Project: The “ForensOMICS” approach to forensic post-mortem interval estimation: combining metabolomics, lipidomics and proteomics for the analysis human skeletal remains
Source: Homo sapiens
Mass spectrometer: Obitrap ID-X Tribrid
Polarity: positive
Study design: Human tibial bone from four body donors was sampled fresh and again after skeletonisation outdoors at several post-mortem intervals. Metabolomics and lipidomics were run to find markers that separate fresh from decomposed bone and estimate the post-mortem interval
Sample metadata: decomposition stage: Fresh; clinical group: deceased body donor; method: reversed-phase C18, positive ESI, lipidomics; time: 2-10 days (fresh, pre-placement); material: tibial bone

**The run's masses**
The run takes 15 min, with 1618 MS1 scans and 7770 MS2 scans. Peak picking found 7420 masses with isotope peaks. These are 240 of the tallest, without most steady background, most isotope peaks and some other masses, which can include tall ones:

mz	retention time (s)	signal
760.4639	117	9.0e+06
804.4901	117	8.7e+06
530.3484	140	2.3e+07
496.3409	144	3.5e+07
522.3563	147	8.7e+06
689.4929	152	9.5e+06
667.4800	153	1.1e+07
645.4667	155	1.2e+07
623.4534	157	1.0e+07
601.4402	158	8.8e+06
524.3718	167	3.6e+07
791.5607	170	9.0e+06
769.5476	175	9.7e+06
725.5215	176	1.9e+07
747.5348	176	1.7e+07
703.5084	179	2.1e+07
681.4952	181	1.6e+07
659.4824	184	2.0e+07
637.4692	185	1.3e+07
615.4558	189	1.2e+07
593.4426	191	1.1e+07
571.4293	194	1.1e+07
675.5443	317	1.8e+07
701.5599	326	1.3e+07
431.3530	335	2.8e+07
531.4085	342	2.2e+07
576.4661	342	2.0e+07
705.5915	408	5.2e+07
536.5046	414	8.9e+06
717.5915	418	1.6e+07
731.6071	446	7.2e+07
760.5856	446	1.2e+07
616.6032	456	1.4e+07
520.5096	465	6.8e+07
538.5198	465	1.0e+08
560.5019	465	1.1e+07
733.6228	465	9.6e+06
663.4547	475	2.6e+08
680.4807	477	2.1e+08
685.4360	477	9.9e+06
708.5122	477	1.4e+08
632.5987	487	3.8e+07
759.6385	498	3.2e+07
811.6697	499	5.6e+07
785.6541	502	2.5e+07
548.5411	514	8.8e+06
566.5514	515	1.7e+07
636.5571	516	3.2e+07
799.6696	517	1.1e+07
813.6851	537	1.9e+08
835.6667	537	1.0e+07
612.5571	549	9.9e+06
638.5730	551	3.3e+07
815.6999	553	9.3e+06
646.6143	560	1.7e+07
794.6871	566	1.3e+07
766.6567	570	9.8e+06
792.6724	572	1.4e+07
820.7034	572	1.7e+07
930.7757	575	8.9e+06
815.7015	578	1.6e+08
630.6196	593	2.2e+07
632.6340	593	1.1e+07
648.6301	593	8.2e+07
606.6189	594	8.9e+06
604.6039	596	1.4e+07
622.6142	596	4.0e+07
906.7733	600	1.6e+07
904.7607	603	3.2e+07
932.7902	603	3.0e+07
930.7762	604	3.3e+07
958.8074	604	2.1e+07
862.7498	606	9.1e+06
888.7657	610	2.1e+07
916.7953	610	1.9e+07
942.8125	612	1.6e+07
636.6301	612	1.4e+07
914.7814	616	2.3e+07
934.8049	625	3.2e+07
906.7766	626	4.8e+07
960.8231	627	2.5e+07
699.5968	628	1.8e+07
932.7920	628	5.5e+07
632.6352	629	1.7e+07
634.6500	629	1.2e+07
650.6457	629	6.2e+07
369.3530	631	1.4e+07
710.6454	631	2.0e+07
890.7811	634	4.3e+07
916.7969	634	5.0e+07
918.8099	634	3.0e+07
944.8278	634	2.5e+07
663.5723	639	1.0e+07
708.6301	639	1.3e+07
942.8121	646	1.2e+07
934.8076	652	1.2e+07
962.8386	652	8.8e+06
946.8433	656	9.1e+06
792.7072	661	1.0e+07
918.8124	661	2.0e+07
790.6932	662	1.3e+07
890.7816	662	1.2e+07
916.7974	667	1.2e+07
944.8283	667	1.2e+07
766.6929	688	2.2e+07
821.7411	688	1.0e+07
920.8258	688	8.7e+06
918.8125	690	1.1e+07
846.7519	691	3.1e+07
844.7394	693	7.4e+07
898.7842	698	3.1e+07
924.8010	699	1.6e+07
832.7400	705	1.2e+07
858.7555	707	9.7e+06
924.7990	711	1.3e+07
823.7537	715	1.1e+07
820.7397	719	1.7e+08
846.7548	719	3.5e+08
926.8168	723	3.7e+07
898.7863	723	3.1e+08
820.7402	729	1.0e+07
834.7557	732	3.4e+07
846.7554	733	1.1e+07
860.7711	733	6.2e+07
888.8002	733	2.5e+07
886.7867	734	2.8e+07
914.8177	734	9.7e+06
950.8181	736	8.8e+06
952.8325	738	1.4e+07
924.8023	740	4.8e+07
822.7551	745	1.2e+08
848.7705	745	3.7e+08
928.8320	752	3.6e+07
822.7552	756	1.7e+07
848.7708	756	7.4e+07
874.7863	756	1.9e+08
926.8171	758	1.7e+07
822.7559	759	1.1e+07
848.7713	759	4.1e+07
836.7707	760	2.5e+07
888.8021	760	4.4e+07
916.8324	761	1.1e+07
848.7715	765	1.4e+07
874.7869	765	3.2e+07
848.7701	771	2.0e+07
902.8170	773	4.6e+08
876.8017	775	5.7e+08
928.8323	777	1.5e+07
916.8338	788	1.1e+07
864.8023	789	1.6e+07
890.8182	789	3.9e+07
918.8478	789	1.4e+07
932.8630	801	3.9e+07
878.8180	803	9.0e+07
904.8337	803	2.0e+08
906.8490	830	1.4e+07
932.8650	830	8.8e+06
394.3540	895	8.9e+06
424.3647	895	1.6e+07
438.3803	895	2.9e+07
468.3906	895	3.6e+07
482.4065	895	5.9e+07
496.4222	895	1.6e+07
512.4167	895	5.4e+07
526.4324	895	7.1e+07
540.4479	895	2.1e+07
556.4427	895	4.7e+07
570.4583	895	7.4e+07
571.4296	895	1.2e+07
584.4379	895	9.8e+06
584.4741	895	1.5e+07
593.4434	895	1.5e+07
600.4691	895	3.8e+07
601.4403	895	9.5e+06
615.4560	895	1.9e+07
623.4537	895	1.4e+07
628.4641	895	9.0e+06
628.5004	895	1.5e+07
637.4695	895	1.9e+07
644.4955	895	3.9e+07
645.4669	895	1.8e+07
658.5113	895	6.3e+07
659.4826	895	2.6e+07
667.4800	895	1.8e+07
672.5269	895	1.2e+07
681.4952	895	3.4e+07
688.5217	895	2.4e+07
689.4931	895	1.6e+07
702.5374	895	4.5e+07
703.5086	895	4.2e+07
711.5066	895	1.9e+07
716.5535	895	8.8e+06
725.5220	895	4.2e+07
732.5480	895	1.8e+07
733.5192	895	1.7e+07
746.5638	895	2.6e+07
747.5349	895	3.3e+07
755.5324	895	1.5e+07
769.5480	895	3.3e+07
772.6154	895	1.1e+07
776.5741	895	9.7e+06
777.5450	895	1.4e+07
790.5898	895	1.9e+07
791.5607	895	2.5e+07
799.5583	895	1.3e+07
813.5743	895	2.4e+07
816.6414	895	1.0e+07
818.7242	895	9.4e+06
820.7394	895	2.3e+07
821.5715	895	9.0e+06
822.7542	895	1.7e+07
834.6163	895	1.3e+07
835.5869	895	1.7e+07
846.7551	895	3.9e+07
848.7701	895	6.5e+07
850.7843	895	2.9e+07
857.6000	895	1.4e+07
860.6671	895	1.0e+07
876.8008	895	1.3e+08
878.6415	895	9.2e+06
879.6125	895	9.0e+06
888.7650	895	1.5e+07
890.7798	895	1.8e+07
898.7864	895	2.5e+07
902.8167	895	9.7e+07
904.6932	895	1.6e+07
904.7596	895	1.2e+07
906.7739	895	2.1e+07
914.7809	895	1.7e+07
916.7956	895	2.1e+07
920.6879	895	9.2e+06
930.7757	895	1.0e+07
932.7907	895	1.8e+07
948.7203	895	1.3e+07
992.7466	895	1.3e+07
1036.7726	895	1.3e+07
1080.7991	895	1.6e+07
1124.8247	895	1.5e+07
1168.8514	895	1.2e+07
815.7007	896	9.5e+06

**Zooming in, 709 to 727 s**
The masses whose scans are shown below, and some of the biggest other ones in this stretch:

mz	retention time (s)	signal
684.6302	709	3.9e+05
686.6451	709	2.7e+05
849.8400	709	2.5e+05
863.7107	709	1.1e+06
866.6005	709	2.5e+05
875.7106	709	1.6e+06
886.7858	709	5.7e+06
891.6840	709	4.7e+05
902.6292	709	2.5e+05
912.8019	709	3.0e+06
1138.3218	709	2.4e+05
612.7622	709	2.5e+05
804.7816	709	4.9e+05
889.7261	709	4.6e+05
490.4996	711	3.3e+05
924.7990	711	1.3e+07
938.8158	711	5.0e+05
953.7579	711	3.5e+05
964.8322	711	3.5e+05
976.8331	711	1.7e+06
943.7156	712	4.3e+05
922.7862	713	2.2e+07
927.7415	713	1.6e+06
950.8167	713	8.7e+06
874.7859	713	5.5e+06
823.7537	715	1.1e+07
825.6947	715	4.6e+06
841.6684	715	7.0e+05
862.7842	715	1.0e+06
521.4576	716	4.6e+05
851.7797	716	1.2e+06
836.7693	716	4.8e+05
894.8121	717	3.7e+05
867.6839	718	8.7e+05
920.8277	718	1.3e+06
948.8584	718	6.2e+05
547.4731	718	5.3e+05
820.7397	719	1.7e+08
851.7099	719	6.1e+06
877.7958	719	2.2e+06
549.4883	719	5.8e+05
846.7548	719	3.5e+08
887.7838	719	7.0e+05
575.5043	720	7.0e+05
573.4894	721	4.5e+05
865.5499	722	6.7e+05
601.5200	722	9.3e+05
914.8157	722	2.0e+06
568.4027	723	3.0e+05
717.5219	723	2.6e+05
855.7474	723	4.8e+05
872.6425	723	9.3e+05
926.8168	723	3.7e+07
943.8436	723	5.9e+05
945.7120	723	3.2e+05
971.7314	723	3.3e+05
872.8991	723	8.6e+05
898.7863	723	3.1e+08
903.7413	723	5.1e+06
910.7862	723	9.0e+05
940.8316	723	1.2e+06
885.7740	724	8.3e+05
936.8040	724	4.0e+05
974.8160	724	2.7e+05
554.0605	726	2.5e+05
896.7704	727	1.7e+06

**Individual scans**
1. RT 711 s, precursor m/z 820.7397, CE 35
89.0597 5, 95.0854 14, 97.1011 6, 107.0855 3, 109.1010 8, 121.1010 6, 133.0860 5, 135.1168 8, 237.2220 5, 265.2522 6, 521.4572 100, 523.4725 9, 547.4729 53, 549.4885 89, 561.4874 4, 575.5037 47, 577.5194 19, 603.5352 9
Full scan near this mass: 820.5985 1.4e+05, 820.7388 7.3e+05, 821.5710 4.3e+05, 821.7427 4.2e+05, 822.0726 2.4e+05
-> Lipid: TG 48:2 (C51H94O6, [M+NH4]+).
Fragment ions: m/z 95.0854 C7H11+ | m/z 97.1011 C7H13+ | m/z 109.1010 C8H13+ | m/z 121.1010 C9H13+ | m/z 135.1168 C10H15+ | m/z 237.2220 C16H29O+ | m/z 265.2522 C18H33O+ | m/z 521.4572 C33H61O4+ | m/z 523.4725 C33H63O4+ | m/z 547.4729 C35H63O4+ | m/z 549.4885 C35H65O4+ | m/z 561.4874 C36H65O4+ | m/z 575.5037 C37H67O4+ | m/z 577.5194 C37H69O4+ | m/z 603.5352 C39H71O4+

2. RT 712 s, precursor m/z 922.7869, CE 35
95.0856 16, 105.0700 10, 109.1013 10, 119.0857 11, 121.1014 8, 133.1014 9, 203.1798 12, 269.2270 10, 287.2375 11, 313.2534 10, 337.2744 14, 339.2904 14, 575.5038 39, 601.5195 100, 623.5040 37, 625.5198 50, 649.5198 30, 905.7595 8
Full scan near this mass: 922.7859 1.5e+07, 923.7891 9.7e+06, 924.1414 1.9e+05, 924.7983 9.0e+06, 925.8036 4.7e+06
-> Lipid: TG 56:7 (C59H100O6, [M+NH4]+). Only the total of carbons and double bonds is known.
Fragment ions: m/z 95.0856 C7H11+ | m/z 105.0700 C8H9+ | m/z 109.1013 C8H13+ | m/z 119.0857 C9H11+ | m/z 121.1014 C9H13+ | m/z 203.1798 C15H23+ | m/z 269.2270 C20H29+ | m/z 287.2375 C20H31O+ | m/z 313.2534 C22H33O+ | m/z 337.2744 C21H37O3+ | m/z 339.2904 C21H39O3+ | m/z 575.5038 C37H67O4+ | m/z 601.5195 C39H69O4+ | m/z 623.5040 C41H67O4+ | m/z 625.5198 C41H69O4+ | m/z 649.5198 C43H69O4+ | m/z 905.7595 C59H101O6+ (NH3 lost)

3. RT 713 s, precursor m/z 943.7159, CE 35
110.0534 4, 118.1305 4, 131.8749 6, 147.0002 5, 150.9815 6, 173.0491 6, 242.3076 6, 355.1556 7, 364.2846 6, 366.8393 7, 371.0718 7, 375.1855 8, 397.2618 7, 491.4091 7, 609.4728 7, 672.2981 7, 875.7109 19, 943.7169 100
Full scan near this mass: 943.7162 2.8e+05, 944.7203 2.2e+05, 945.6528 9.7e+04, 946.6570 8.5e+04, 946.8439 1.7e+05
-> Appears at about the same time as scan 2, and the two masses fit one molecule, C59H100O6, as [M+NH4]+ there and [M+K]+ here. So this ion is probably C59H100KO6+.

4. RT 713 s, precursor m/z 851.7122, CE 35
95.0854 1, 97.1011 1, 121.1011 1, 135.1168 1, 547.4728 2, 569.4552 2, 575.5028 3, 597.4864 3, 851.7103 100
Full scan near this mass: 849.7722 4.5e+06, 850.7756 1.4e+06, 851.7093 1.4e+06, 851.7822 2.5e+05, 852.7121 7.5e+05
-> Likely formula C53H96O6 ([M+Na]+, ion C53H96NaO6+). (p = 0.93). Likely class: Glycerolipids.
Fragment ions: m/z 95.0854 C7H11+ | m/z 97.1011 C7H13+ | m/z 121.1011 C9H13+ | m/z 135.1168 C10H15+ | m/z 547.4728 C35H63O4+ | m/z 851.7103 C53H96NaO6+ precursor

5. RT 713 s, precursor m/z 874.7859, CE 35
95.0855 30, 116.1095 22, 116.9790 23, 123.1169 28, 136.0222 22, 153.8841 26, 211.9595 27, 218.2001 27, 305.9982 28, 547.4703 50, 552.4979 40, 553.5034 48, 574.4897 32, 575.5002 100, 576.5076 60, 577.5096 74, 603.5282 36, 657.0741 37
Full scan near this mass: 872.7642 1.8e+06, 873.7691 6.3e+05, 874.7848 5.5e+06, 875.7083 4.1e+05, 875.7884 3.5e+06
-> Ion formula C55H104NO6+; adduct and structure open.

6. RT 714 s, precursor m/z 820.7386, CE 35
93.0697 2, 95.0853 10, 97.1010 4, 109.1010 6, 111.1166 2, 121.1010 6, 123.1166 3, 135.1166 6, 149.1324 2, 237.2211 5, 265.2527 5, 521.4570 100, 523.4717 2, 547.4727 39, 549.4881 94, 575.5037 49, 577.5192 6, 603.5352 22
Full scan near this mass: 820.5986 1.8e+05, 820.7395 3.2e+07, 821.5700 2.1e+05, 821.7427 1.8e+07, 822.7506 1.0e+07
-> Level 3: TG 48:2 | C51H94O6 | [M+NH4]+. Sum composition; the individual chains are not resolved.
Fragment ions: m/z 95.0853 C7H11+ | m/z 109.1010 C8H13+ | m/z 121.1010 C9H13+ | m/z 135.1166 C10H15+ | m/z 237.2211 C16H29O+ | m/z 265.2527 C18H33O+ | m/z 521.4570 C33H61O4+ | m/z 547.4727 C35H63O4+ | m/z 549.4881 C35H65O4+ | m/z 575.5037 C37H67O4+ | m/z 577.5192 C37H69O4+ | m/z 603.5352 C39H71O4+

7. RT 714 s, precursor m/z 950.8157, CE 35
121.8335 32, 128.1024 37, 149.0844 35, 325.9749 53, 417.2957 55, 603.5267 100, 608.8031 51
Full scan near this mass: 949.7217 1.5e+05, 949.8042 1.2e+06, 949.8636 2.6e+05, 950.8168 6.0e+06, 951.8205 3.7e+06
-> Ion formula C61H108NO6+; adduct and structure open. A better scan would help confirm this.

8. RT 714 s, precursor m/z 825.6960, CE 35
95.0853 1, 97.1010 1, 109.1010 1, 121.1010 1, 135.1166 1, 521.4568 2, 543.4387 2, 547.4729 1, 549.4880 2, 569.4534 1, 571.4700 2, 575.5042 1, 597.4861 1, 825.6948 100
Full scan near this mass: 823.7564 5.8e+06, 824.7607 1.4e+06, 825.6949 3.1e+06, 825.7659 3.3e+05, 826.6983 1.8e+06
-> Likely formula C51H94O6 ([M+Na]+, ion C51H94NaO6+). (p = 0.98).
Fragment ions: m/z 95.0853 C7H11+ | m/z 97.1010 C7H13+ | m/z 109.1010 C8H13+ | m/z 121.1010 C9H13+ | m/z 135.1166 C10H15+ | m/z 521.4568 C33H61O4+ | m/z 547.4729 C35H63O4+ | m/z 549.4880 C35H65O4+ | m/z 569.4534 C35H62NaO4+ | m/z 575.5042 C37H67O4+ | m/z 597.4861 C37H66NaO4+ | m/z 825.6948 C51H94NaO6+ precursor

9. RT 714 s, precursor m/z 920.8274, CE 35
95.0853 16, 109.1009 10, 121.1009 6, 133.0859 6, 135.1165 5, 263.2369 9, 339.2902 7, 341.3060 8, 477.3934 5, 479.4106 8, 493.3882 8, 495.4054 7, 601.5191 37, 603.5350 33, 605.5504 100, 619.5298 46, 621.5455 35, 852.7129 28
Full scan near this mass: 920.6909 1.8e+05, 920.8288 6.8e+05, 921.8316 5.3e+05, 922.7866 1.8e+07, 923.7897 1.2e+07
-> Ion formula C57H110NO7+; adduct and structure open. (p = 0.96). Likely class: Glycerolipids.
Fragment ions: m/z 95.0853 C7H11+ | m/z 109.1009 C8H13+ | m/z 121.1009 C9H13+ | m/z 135.1165 C10H15+ | m/z 263.2369 C18H31O+ | m/z 339.2902 C21H39O3+ | m/z 341.3060 C21H41O3+ | m/z 477.3934 C30H53O4+ | m/z 479.4106 C30H55O4+ | m/z 493.3882 C30H53O5+ | m/z 495.4054 C30H55O5+ | m/z 603.5350 C39H71O4+ | m/z 605.5504 C39H73O4+ | m/z 619.5298 C39H71O5+ | m/z 621.5455 C39H73O5+

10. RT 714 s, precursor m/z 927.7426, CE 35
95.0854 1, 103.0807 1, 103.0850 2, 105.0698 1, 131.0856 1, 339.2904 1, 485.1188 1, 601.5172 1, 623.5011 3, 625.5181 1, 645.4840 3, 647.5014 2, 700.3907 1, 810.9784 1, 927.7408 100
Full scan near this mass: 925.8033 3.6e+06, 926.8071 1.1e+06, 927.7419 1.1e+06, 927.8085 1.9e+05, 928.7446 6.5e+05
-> Comes out with scan 2, and together they fit one molecule, C59H100O6, as [M+NH4]+ there and [M+Na]+ here. So this ion is probably C59H100NaO6+.
Fragment ions: m/z 95.0854 C7H11+ | m/z 105.0698 C8H9+ | m/z 131.0856 C10H11+ | m/z 339.2904 C21H39O3+ | m/z 645.4840 C41H66NaO4+ | m/z 927.7408 C59H100NaO6+ precursor

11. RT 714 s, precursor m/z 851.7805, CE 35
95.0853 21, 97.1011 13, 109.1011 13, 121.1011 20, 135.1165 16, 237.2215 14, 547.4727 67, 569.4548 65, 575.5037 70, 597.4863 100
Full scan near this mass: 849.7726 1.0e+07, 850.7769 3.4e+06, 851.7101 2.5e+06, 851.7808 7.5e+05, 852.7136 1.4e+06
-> Best ion formula, uncertain: C52H103N2O6+. This ion alone may not settle the call. The spectrum may be mixed.

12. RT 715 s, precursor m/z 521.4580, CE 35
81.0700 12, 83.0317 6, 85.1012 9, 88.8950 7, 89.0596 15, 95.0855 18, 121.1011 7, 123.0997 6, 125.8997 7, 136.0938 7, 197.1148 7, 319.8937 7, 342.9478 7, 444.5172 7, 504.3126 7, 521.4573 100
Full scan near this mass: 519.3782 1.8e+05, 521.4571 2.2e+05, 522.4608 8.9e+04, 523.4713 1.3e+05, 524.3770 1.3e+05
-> Elutes with scan 8, whose fragments include this mass, so it may be a piece formed before the scan. From this scan alone: Ion formula C33H61O4+; adduct and structure open. A better scan would help confirm this.

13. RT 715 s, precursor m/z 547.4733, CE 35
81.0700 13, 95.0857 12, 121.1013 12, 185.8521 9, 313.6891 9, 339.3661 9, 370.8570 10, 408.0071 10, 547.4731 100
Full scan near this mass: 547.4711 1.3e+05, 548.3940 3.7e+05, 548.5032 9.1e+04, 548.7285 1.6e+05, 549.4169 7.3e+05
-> Elutes with scan 1, whose fragments include this mass, so it may be a piece broken off in the ion source. Going by this scan only: Best ion formula, uncertain: C35H63O4+. A better scan would help confirm this.

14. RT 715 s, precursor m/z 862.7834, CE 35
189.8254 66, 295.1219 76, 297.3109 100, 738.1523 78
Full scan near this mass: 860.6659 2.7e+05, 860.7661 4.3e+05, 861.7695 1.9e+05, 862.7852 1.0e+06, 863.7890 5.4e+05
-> Best ion formula, uncertain: C54H104NO6+. A better scan would help confirm this. Much of the strong signal is not assigned to this ion.

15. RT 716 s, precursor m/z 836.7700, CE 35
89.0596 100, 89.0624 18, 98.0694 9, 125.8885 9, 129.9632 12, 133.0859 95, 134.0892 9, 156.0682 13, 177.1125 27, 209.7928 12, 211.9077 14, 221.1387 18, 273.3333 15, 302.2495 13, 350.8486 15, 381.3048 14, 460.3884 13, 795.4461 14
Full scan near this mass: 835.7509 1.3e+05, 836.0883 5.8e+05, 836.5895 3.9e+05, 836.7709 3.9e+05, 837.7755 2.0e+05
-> Small ions: 89.0596 C4H9O2+. Possible markers: 89.0596 (polyethylene glycol unit). The spectrum may be mixed.

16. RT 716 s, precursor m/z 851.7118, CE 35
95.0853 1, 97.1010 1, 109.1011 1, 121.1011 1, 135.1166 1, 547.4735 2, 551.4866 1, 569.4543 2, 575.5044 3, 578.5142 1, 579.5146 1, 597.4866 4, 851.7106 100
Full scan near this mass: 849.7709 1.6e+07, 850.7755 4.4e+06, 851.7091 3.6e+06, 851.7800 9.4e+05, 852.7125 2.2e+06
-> Likely formula C53H96O6 ([M+Na]+, ion C53H96NaO6+). (p = 0.91). Likely class: Glycerolipids.
Fragment ions: m/z 95.0853 C7H11+ | m/z 97.1010 C7H13+ | m/z 109.1011 C8H13+ | m/z 121.1011 C9H13+ | m/z 135.1166 C10H15+ | m/z 547.4735 C35H63O4+ | m/z 575.5044 C37H67O4+ | m/z 579.5146 C40H67O2+ | m/z 851.7106 C53H96NaO6+ precursor

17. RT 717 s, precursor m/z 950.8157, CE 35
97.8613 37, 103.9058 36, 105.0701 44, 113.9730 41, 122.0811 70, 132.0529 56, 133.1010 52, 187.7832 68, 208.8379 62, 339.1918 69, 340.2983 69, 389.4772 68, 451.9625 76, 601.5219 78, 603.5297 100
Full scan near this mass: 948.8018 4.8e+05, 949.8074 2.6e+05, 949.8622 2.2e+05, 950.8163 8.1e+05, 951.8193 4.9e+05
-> Ion formula C61H108NO6+; adduct and structure open. A better scan would help confirm this. Much of the strong signal is not assigned to this ion.

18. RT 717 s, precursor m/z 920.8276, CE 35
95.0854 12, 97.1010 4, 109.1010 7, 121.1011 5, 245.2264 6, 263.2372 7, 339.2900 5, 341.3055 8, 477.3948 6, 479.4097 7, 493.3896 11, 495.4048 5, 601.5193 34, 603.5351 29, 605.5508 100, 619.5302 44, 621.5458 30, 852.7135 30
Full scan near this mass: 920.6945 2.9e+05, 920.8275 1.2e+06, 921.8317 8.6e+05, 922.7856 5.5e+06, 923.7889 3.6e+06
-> Ion formula C57H110NO7+; adduct and structure open. (p = 0.96). Likely class: Glycerolipids.
Fragment ions: m/z 95.0854 C7H11+ | m/z 97.1010 C7H13+ | m/z 109.1010 C8H13+ | m/z 121.1011 C9H13+ | m/z 245.2264 C18H29+ | m/z 263.2372 C18H31O+ | m/z 339.2900 C21H39O3+ | m/z 341.3055 C21H41O3+ | m/z 477.3948 C30H53O4+ | m/z 479.4097 C30H55O4+ | m/z 493.3896 C30H53O5+ | m/z 495.4048 C30H55O5+ | m/z 603.5351 C39H71O4+ | m/z 605.5508 C39H73O4+ | m/z 619.5302 C39H71O5+ | m/z 621.5458 C39H73O5+

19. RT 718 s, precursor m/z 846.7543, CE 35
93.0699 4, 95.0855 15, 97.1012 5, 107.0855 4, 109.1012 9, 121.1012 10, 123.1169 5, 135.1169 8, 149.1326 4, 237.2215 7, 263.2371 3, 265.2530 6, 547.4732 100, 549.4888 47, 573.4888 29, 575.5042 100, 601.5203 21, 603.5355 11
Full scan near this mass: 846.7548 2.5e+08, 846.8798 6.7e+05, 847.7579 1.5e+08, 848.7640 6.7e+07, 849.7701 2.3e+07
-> Comes out with scan 4, and the two masses fit one molecule, C53H96O6, as [M+Na]+ there and [M+NH4]+ here. Level 3: TG 50:3 | C53H96O6 | [M+NH4]+.
Fragment ions: m/z 93.0699 C7H9+ | m/z 95.0855 C7H11+ | m/z 97.1012 C7H13+ | m/z 109.1012 C8H13+ | m/z 121.1012 C9H13+ | m/z 123.1169 C9H15+ | m/z 135.1169 C10H15+ | m/z 237.2215 C16H29O+ | m/z 265.2530 C18H33O+ | m/z 547.4732 C35H63O4+ | m/z 549.4888 C35H65O4+ | m/z 573.4888 C37H65O4+ | m/z 575.5042 C37H67O4+ | m/z 601.5203 C39H69O4+ | m/z 603.5355 C39H71O4+

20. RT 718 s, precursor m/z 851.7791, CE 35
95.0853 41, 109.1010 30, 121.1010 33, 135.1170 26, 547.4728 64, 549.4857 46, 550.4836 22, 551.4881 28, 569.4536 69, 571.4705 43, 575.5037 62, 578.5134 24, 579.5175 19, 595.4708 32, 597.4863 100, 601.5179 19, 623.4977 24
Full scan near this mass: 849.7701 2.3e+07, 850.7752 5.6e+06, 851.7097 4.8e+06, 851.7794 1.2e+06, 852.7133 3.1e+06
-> Small ions: 135.1170 C10H15+, 121.1010 C9H13+, 109.1010 C8H13+, 95.0853 C7H11+. The spectrum may be mixed.

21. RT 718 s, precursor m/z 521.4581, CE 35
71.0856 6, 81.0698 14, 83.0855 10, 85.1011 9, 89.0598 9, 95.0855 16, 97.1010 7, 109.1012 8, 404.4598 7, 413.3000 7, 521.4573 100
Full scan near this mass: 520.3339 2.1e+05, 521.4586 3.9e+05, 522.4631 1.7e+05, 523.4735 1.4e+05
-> Elutes with scan 8, which has this ion among its fragments, so it may be a piece broken off in the ion source. From this scan alone: Likely formula C33H62O5 ([M+H-H2O]+, ion C33H61O4+). (p = 0.90). Likely class: Glycerolipids. A better scan would help confirm this.
Fragment ions: m/z 71.0856 C5H11+ | m/z 81.0698 C6H9+ | m/z 83.0855 C6H11+ | m/z 85.1011 C6H13+ | m/z 95.0855 C7H11+ | m/z 97.1010 C7H13+ | m/z 109.1012 C8H13+ | m/z 521.4573 C33H61O4+ precursor

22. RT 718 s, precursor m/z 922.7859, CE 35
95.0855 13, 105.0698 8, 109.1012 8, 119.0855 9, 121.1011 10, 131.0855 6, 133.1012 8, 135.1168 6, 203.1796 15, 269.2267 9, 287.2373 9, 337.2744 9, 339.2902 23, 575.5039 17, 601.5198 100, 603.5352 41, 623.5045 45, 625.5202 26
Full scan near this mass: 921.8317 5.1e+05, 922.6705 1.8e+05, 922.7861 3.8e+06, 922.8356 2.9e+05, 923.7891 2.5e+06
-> Best ion formula, uncertain: C57H105NNaO6+. This ion alone may not settle the call. (p = 0.79).
Fragment ions: m/z 95.0855 C7H11+ | m/z 105.0698 C8H9+ | m/z 109.1012 C8H13+ | m/z 119.0855 C9H11+ | m/z 121.1011 C9H13+ | m/z 131.0855 C10H11+ | m/z 135.1168 C10H15+ | m/z 203.1796 C15H23+ | m/z 269.2267 C20H29+ | m/z 287.2373 C20H31O+ | m/z 337.2744 C21H37O3+ | m/z 339.2902 C21H39O3+ | m/z 575.5039 C37H67O4+ | m/z 601.5198 C39H69O4+ | m/z 603.5352 C39H71O4+ | m/z 625.5202 C41H69O4+

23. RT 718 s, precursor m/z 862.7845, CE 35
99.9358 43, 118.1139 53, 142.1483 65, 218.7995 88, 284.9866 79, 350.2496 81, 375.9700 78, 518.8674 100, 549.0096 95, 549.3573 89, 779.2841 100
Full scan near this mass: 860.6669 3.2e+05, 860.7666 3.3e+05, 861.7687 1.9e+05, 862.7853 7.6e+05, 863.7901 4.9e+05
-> Best ion formula, uncertain: C54H104NO6+. A better scan would help confirm this. Much of the strong signal is not assigned to this ion.

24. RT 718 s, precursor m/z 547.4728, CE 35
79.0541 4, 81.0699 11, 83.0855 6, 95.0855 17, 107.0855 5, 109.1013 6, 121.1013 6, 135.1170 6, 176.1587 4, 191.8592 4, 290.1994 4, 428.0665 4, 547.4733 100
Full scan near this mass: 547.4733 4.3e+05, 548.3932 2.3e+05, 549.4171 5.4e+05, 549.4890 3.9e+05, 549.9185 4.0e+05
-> Appears at about the same time as scan 1, whose fragments include this mass, so it may be a piece formed before the scan. Going by this scan only: Best ion formula, uncertain: C35H63O4+.
Fragment ions: m/z 79.0541 C6H7+ | m/z 81.0699 C6H9+ | m/z 83.0855 C6H11+ | m/z 95.0855 C7H11+ | m/z 107.0855 C8H11+ | m/z 109.1013 C8H13+ | m/z 121.1013 C9H13+ | m/z 135.1170 C10H15+ | m/z 547.4733 C35H63O4+ precursor

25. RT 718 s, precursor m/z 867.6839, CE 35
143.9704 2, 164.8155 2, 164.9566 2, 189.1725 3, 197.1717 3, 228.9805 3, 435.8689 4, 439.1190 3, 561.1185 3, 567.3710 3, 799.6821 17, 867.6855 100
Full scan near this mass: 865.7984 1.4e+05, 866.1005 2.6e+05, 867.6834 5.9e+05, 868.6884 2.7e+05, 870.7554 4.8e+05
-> Elutes with scan 19, and the two masses fit one molecule, C53H96O6, as [M+NH4]+ there and [M+K]+ here. That would make the ion C53H96KO6+.

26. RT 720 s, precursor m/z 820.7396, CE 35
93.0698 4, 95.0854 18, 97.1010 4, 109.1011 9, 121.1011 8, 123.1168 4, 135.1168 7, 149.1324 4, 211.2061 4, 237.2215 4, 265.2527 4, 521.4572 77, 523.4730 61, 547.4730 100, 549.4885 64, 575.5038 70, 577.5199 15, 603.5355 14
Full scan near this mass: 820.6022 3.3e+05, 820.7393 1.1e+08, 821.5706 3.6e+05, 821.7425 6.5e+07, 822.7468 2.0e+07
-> Lipid: TG 48:2 (C51H94O6, [M+NH4]+). Sum composition; the individual chains are not resolved.
Fragment ions: m/z 93.0698 C7H9+ | m/z 95.0854 C7H11+ | m/z 97.1010 C7H13+ | m/z 109.1011 C8H13+ | m/z 121.1011 C9H13+ | m/z 123.1168 C9H15+ | m/z 135.1168 C10H15+ | m/z 237.2215 C16H29O+ | m/z 265.2527 C18H33O+ | m/z 521.4572 C33H61O4+ | m/z 523.4730 C33H63O4+ | m/z 547.4730 C35H63O4+ | m/z 549.4885 C35H65O4+ | m/z 575.5038 C37H67O4+ | m/z 577.5199 C37H69O4+ | m/z 603.5355 C39H71O4+

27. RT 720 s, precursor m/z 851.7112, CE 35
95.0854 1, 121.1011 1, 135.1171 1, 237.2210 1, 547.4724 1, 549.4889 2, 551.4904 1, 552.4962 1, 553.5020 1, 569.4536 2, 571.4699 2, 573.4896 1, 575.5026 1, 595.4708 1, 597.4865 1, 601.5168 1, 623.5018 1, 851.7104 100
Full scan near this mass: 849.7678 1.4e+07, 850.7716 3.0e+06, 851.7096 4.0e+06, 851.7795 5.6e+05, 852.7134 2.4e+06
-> Comes out with scan 19, and the two masses fit one molecule, C53H96O6, as [M+NH4]+ there and [M+Na]+ here. The ion is then C53H96NaO6+.
Fragment ions: m/z 95.0854 C7H11+ | m/z 121.1011 C9H13+ | m/z 135.1171 C10H15+ | m/z 237.2210 C16H29O+ | m/z 547.4724 C35H63O4+ | m/z 549.4889 C35H65O4+ | m/z 569.4536 C35H62NaO4+ | m/z 573.4896 C37H65O4+ | m/z 595.4708 C37H64NaO4+ | m/z 623.5018 C39H68NaO4+ | m/z 851.7104 C53H96NaO6+ precursor

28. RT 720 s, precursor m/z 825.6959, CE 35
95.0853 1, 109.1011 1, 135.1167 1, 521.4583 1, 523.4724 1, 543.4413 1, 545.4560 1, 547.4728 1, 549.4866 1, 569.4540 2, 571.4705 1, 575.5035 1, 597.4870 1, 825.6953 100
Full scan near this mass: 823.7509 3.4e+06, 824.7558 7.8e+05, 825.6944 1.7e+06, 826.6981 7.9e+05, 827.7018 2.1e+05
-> Likely formula C51H94O6 ([M+Na]+, ion C51H94NaO6+). (p = 0.97).
Fragment ions: m/z 95.0853 C7H11+ | m/z 109.1011 C8H13+ | m/z 135.1167 C10H15+ | m/z 521.4583 C33H61O4+ | m/z 523.4724 C33H63O4+ | m/z 543.4413 C35H59O4+ | m/z 547.4728 C35H63O4+ | m/z 569.4540 C35H62NaO4+ | m/z 575.5035 C37H67O4+ | m/z 597.4870 C37H66NaO4+ | m/z 825.6953 C51H94NaO6+ precursor

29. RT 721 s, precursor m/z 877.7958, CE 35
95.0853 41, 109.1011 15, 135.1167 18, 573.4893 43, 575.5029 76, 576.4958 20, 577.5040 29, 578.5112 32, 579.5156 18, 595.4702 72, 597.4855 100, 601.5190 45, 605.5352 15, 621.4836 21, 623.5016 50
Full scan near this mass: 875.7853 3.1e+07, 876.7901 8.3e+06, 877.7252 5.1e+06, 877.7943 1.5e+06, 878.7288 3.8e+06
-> Ion formula C54H105N2O6+; adduct and structure open. This ion alone may not settle the call. (p = 0.93).
Fragment ions: m/z 95.0853 C7H11+ | m/z 109.1011 C8H13+ | m/z 135.1167 C10H15+ | m/z 575.5029 C37H67O4+ | m/z 595.4702 C34H63N2O6+ | m/z 597.4855 C34H65N2O6+ | m/z 623.5016 C36H67N2O6+

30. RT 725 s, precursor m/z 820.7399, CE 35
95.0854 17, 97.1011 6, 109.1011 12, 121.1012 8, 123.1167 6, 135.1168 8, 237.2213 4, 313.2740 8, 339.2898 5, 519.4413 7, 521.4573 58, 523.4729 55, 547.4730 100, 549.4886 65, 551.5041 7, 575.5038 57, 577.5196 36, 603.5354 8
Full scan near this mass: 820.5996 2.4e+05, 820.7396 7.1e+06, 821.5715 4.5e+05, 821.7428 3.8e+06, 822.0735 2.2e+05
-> Level 3: TG 48:2 | C51H94O6 | [M+NH4]+.
Fragment ions: m/z 95.0854 C7H11+ | m/z 97.1011 C7H13+ | m/z 109.1011 C8H13+ | m/z 121.1012 C9H13+ | m/z 123.1167 C9H15+ | m/z 135.1168 C10H15+ | m/z 237.2213 C16H29O+ | m/z 313.2740 C19H37O3+ | m/z 339.2898 C21H39O3+ | m/z 519.4413 C33H59O4+ | m/z 521.4573 C33H61O4+ | m/z 523.4729 C33H63O4+ | m/z 547.4730 C35H63O4+ | m/z 549.4886 C35H65O4+ | m/z 551.5041 C35H67O4+ | m/z 575.5038 C37H67O4+ | m/z 577.5196 C37H69O4+ | m/z 603.5354 C39H71O4+

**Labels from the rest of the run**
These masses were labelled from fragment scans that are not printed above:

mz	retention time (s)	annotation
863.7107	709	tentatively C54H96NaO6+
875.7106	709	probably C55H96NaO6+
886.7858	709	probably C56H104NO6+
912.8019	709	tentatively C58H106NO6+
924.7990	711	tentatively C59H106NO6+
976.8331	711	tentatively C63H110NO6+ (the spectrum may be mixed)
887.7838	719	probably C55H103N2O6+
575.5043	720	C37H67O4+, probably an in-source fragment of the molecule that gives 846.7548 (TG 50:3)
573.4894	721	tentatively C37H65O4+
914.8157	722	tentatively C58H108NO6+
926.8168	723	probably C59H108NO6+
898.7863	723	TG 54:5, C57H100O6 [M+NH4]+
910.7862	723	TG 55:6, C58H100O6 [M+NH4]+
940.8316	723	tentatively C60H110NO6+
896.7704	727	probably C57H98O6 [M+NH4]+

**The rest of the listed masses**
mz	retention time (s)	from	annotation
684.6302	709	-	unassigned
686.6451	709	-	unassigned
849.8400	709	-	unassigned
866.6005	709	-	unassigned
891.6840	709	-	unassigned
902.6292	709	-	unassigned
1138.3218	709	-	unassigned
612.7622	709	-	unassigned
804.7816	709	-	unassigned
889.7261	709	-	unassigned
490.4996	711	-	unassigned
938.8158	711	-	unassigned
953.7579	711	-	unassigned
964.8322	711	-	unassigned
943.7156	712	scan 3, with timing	probably [M+K]+ of the molecule that gives 922.7862 (TG 56:7)
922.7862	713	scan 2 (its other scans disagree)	TG 56:7, C59H100O6 [M+NH4]+
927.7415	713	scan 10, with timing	probably [M+Na]+ of the molecule that gives 922.7862 (TG 56:7)
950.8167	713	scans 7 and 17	probably C61H108NO6+
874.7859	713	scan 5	probably C55H104NO6+
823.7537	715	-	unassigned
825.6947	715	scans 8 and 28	probably C51H94O6 [M+Na]+
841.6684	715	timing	probably [M+K]+ of the molecule that gives 825.6947 (C51H94O6)
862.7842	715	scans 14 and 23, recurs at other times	tentatively C54H104NO6+ (the spectrum may be mixed) (perhaps background, or a peak's tail)
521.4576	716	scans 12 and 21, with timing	C33H61O4+, probably an in-source fragment of the molecule that gives 825.6947 (C51H94O6)
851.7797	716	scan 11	tentatively C52H103N2O6+ (the spectrum may be mixed)
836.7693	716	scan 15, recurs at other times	unassigned (perhaps background, or a peak's tail)
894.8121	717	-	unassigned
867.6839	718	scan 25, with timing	probably [M+K]+ of the molecule that gives 846.7548 (TG 50:3)
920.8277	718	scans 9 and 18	C57H110NO7+
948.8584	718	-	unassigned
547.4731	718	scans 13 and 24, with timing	C35H63O4+, probably an in-source fragment of the molecule that gives 846.7548 (TG 50:3)
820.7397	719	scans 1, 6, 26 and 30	TG 48:2, C51H94O6 [M+NH4]+
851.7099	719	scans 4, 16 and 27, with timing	probably [M+Na]+ of the molecule that gives 846.7548 (TG 50:3)
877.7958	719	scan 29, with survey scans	probably an isotope peak of 876.7905, and not the ion that its scan alone suggests
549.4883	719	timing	probably an in-source fragment of the molecule that gives 846.7548 (TG 50:3)
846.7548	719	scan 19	TG 50:3, C53H96O6 [M+NH4]+
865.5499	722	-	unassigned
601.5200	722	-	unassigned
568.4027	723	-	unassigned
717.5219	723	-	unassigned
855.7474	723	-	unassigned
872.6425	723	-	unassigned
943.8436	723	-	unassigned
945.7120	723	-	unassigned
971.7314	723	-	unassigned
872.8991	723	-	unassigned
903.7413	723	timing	probably [M+Na]+ of the molecule that gives 898.7863 (TG 54:5)
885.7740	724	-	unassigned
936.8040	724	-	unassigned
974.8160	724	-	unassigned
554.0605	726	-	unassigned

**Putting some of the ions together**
- At 713 s, 3 masses probably come from one molecule, TG 56:7 (C59H100O6): 922.7862 [M+NH4]+, 927.7415 [M+Na]+ and 943.7156 [M+K]+.
- At 715 s, 3 masses probably come from one molecule, C51H94O6: 825.6947 [M+Na]+, 841.6684 [M+K]+ and 521.4576 fragment.
- At 719 s, 6 masses probably come from one molecule, TG 50:3 (C53H96O6): 846.7548 [M+NH4]+, 851.7099 [M+Na]+, 867.6839 [M+K]+, 547.4731 fragment, 549.4883 fragment and 575.5043 fragment.
- At 723 s, 2 masses probably come from one molecule, TG 54:5 (C57H100O6): 898.7863 [M+NH4]+ and 903.7413 [M+Na]+.